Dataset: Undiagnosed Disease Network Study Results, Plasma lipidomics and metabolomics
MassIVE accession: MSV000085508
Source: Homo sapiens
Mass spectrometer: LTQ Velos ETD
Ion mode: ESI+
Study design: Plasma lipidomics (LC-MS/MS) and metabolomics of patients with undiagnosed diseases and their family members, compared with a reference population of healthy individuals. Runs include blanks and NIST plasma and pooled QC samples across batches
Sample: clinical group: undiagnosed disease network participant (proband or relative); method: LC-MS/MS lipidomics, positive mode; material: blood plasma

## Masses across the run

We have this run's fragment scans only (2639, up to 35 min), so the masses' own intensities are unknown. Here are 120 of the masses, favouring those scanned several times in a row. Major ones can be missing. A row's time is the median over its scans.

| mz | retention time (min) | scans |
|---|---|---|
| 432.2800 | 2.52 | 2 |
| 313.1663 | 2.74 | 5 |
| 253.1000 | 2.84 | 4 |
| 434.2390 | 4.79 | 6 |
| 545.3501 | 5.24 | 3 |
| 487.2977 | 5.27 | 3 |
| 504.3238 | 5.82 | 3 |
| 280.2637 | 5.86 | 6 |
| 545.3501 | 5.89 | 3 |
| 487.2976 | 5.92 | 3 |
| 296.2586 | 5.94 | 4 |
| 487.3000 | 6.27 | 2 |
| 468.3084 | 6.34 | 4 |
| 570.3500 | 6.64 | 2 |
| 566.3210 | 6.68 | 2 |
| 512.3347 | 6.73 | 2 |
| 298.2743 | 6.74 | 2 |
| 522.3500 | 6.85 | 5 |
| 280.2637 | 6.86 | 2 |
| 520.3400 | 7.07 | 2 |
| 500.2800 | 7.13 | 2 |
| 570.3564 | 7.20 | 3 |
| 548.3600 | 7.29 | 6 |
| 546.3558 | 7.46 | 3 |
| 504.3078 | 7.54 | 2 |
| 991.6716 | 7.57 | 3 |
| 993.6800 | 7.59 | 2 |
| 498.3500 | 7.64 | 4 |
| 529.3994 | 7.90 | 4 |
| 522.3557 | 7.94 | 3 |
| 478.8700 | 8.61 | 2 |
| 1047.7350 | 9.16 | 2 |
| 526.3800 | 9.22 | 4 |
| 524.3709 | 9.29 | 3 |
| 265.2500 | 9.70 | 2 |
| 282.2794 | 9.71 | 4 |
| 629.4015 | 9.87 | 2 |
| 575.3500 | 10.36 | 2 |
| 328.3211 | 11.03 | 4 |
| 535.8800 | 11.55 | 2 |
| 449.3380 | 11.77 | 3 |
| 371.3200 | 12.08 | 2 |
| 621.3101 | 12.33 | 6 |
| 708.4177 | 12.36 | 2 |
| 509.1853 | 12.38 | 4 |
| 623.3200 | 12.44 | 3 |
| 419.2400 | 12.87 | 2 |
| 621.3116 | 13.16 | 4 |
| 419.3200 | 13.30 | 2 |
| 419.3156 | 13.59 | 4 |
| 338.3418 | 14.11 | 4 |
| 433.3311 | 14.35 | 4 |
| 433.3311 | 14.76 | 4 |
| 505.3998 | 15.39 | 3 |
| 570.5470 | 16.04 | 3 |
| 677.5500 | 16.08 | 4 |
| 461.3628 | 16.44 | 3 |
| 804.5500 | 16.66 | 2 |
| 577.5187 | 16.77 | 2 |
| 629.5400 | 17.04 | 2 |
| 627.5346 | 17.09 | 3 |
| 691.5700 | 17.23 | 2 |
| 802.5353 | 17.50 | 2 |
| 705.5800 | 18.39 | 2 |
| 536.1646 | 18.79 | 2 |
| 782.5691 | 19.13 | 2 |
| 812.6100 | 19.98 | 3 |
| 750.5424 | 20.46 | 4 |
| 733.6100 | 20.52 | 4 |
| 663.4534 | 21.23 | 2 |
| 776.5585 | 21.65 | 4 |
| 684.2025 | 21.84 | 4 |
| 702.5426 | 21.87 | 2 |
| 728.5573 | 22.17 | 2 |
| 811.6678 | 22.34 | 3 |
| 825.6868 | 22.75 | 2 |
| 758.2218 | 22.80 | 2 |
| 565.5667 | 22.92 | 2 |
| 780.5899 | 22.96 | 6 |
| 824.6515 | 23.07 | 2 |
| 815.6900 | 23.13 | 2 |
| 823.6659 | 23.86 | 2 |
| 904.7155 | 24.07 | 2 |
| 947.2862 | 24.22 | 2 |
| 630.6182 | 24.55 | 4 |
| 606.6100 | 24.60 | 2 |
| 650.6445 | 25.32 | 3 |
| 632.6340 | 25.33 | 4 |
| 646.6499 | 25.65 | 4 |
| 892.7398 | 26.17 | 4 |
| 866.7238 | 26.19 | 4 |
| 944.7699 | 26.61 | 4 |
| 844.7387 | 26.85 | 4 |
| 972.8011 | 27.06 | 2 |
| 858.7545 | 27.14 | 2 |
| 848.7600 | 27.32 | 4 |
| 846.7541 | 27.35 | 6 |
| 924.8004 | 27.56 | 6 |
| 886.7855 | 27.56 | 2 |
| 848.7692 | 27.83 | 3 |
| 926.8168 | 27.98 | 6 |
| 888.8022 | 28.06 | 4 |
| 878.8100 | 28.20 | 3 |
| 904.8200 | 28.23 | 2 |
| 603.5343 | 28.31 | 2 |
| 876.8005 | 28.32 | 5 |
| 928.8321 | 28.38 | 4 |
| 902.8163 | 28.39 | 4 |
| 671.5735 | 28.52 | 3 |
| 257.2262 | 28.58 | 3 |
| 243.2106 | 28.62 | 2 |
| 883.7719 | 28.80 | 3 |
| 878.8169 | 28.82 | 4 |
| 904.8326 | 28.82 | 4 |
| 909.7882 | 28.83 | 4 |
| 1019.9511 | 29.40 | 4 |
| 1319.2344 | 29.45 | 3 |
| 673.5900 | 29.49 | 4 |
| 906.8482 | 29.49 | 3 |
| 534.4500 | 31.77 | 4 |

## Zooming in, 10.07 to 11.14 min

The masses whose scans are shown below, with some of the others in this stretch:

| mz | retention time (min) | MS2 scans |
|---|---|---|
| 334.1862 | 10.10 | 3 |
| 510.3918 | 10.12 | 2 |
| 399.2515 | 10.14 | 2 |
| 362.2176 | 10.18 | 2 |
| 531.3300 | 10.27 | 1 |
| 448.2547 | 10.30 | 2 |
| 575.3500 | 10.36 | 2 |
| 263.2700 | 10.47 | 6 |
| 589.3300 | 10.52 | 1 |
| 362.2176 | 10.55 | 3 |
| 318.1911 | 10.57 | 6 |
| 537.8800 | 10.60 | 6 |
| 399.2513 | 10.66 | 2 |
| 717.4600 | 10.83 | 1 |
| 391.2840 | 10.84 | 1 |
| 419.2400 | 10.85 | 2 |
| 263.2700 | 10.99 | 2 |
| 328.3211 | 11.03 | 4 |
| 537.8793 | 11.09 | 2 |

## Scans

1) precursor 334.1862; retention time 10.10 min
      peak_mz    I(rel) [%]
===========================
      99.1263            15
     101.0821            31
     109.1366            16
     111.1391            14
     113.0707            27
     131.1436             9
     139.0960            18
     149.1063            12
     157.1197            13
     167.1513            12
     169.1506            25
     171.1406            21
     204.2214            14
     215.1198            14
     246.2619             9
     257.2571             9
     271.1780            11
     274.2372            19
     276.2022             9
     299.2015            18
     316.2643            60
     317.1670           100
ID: By mass alone: 131.1436 C8H19O+, 113.0707 C5H9N2O+, 101.0821 C3H9N4+.

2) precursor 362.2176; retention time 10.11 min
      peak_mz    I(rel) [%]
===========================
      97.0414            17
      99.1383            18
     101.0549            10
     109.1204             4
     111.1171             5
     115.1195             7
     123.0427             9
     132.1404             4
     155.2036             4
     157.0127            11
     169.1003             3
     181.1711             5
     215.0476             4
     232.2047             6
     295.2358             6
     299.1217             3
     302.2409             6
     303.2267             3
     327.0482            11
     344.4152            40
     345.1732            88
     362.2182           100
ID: Ion formula C17H32NO7+; adduct and structure open. This scan alone may not settle the call.

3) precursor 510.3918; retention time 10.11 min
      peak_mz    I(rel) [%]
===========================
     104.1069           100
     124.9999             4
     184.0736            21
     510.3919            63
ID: Probably LPC O-18:0, C26H56NO6P, as [M+H]+.
Peak formulas, by exact mass: 104.1069 C5H14NO+; 184.0736 C5H15NO4P+; 510.3919 C26H57NO6P+ (precursor)

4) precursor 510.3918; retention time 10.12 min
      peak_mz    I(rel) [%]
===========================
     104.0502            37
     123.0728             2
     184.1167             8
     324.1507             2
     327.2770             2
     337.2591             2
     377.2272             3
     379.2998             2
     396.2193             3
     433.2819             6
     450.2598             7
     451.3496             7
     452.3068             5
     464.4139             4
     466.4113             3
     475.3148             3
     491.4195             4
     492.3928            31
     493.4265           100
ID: Ion formula probably C26H57NO6P+. This scan alone may not settle the call.

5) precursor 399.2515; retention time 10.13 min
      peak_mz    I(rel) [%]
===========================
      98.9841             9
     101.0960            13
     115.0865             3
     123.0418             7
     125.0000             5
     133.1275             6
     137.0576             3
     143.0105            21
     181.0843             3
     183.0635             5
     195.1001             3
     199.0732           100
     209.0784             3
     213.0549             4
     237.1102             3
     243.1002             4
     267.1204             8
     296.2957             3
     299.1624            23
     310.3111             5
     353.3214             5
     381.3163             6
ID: [M+H]+ of C18H39O7P, probably Tri(butoxyethyl)phosphate, CCCCOCCOP(=O)(OCCOCCCC)OCCOCCCC.
Ranked candidates for C18H39O7P [M+H]+: Tri(butoxyethyl)phosphate, CCCCOCCOP(=O)(OCCOCCCC)OCCOCCCC, p=89%; none of these, p=11%
Peak formulas, by exact mass: 98.9841 H4O4P+; 101.0960 C6H13O+; 125.0000 C2H6O4P+; 143.0105 C2H8O5P+; 199.0732 C6H16O5P+; 243.1002 C8H20O6P+ (C10H20O lost); 299.1624 C12H28O6P+ (C6H12O lost)

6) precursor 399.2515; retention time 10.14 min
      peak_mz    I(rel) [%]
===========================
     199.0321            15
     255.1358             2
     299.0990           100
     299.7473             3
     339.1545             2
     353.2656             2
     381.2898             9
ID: Ion formula C18H40O7P+; adduct and structure open. This scan alone may not settle the call. Some main peaks are unassigned, so the spectrum may be mixed.

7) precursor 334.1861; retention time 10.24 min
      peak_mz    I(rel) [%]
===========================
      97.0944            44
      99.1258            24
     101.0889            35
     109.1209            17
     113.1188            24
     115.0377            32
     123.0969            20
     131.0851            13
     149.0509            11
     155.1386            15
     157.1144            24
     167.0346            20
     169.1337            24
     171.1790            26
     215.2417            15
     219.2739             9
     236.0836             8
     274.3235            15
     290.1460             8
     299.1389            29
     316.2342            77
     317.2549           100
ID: By mass alone: 169.1337 C9H17N2O+, 131.0851 C10H11+.

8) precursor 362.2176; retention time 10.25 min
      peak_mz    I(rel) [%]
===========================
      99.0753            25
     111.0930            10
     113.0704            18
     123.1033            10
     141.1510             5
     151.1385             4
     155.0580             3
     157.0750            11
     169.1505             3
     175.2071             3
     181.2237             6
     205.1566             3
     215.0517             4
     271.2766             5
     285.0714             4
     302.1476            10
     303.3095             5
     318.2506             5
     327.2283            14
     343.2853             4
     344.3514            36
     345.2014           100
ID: Ion formula C17H32NO7+; adduct and structure open. This scan alone may not settle the call.

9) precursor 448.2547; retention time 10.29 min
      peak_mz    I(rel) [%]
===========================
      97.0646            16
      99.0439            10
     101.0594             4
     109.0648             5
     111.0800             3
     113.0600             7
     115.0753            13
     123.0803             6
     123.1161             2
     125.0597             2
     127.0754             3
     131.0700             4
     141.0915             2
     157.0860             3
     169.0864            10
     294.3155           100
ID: By mass alone: 169.0864 C9H13O3+, 123.0803 C8H11O+, 115.0753 C6H11O2+, 113.0600 C6H9O2+, 99.0439 C5H7O2+, 97.0646 C6H9O+. Formula candidates: C22H42NO4S2+ 0.18.

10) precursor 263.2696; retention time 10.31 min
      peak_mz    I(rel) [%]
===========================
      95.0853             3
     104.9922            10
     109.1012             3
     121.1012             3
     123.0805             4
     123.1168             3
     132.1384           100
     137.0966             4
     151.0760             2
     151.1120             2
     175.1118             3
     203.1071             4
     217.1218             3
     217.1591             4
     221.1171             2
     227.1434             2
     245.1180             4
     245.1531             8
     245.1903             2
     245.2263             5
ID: Ion formula probably C14H35N2O2+.
Peak formulas, by exact mass: 132.1384 C7H18NO+ (C7H17NO lost)

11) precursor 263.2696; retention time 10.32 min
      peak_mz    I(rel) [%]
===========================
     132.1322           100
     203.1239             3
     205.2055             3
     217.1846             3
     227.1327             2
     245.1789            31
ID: Ion formula probably C14H35N2O2+. This scan alone may not settle the call. Some main peaks are unassigned, so the spectrum may be mixed.

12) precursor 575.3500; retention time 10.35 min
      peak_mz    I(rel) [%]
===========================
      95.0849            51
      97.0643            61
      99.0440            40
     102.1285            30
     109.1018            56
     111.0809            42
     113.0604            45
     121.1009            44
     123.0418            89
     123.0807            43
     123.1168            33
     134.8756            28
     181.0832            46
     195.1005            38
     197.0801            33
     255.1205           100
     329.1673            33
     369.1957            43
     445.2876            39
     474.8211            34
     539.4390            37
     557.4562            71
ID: By mass alone: 123.1168 C9H15+, 123.0807 C8H11O+, 121.1009 C9H13+, 113.0604 C6H9O2+, 111.0809 C7H11O+, 109.1018 C8H13+, 99.0440 C5H7O2+, 95.0849 C7H11+.

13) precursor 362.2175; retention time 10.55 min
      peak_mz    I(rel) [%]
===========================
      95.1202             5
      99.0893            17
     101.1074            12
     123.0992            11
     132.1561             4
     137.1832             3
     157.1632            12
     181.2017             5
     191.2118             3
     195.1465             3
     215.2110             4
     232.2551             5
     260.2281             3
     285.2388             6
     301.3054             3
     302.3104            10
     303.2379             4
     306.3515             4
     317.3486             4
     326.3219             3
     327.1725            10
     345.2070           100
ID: Ion formula C17H32NO7+; adduct and structure open. This scan alone may not settle the call.

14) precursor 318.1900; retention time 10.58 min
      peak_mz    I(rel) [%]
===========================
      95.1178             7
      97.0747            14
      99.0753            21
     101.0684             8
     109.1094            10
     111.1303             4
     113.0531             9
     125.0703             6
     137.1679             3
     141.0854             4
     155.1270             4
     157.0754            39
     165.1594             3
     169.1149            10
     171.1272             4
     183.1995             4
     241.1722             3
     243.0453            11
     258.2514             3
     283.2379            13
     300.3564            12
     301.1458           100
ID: Ion formula C15H28NO6+; adduct and structure open. This scan alone may not settle the call. Some main peaks are unassigned, so the spectrum may be mixed.

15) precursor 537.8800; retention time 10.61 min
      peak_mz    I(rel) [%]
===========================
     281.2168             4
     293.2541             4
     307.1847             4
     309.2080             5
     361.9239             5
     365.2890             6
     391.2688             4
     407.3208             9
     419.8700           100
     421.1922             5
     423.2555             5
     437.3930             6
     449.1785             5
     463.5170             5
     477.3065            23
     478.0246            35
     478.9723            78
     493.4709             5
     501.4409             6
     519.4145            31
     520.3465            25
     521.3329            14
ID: Reads as inorganic or metal-containing ion. This scan alone may not settle the call.

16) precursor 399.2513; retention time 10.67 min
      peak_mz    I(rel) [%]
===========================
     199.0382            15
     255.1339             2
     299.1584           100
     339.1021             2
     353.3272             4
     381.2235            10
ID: Ion formula C18H40O7P+; adduct and structure open. This scan alone may not settle the call. Some main peaks are unassigned, so the spectrum may be mixed.

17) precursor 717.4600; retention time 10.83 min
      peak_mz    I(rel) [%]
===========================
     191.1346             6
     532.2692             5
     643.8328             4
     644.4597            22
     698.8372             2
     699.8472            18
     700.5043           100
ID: Ion formula probably C42H61N4O6+. This scan alone may not settle the call. Some main peaks are unassigned, so the spectrum may be mixed.

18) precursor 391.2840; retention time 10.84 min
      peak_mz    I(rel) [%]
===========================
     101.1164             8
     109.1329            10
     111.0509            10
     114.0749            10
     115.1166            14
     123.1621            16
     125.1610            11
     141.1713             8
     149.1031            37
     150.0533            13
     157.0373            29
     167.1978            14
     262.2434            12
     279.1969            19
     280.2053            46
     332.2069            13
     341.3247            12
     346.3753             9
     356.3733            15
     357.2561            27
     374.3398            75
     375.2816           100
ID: Ion formula probably C24H39O4+.

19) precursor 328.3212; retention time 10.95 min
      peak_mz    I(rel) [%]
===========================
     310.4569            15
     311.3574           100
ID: Ion formula C20H42NO2+; adduct and structure open. This scan alone may not settle the call. Some main peaks are unassigned, so the spectrum may be mixed.

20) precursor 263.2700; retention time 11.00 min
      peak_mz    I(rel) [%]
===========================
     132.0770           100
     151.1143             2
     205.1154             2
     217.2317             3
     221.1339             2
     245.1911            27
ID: Ion formula probably C14H35N2O2+. This scan alone may not settle the call. Some main peaks are unassigned, so the spectrum may be mixed.

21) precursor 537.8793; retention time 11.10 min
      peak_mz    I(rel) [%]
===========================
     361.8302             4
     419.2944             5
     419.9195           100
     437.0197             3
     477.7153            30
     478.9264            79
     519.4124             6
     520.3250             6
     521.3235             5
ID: Reads as inorganic or metal-containing ion. This scan alone may not settle the call.

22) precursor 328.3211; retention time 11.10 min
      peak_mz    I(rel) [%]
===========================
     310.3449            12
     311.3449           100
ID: Ion formula C20H42NO2+; adduct and structure open. This scan alone may not settle the call. Some main peaks are unassigned, so the spectrum may be mixed.

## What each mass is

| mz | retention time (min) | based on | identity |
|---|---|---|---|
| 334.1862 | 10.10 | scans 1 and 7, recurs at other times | no label (perhaps background, or a peak's tail) |
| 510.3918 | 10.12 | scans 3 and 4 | likely LPC O-18:0, C26H56NO6P [M+H]+ |
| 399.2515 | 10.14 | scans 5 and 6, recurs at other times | likely Tri(butoxyethyl)phosphate, C18H39O7P [M+H]+, usually a lab contaminant (perhaps background, or a peak's tail) |
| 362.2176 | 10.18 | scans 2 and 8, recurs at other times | probably C17H32NO7+ (perhaps background, or a peak's tail) |
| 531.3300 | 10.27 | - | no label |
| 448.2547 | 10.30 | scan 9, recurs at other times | no label (perhaps background, or a peak's tail) |
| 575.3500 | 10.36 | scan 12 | no label |
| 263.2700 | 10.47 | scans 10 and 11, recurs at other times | tentatively C14H35N2O2+ (perhaps background, or a peak's tail) |
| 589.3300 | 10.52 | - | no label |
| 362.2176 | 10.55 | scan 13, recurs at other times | probably C17H32NO7+ (perhaps background, or a peak's tail) |
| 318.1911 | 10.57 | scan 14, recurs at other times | probably C15H28NO6+ (the spectrum may be mixed) (perhaps background, or a peak's tail) |
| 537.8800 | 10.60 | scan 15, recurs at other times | probably an inorganic or metal-containing ion (perhaps background, or a peak's tail) |
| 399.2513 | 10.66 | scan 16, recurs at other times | probably C18H40O7P+ (the spectrum may be mixed) (perhaps background, or a peak's tail) |
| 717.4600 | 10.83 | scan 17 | tentatively C42H61N4O6+ (the spectrum may be mixed) |
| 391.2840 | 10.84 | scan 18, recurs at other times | tentatively C24H39O4+ (perhaps background, or a peak's tail) |
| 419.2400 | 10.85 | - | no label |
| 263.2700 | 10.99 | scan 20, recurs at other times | tentatively C14H35N2O2+ (the spectrum may be mixed) (perhaps background, or a peak's tail) |
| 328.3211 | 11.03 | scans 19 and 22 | probably C20H42NO2+ (the spectrum may be mixed) |
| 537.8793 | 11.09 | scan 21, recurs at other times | probably an inorganic or metal-containing ion (perhaps background, or a peak's tail) |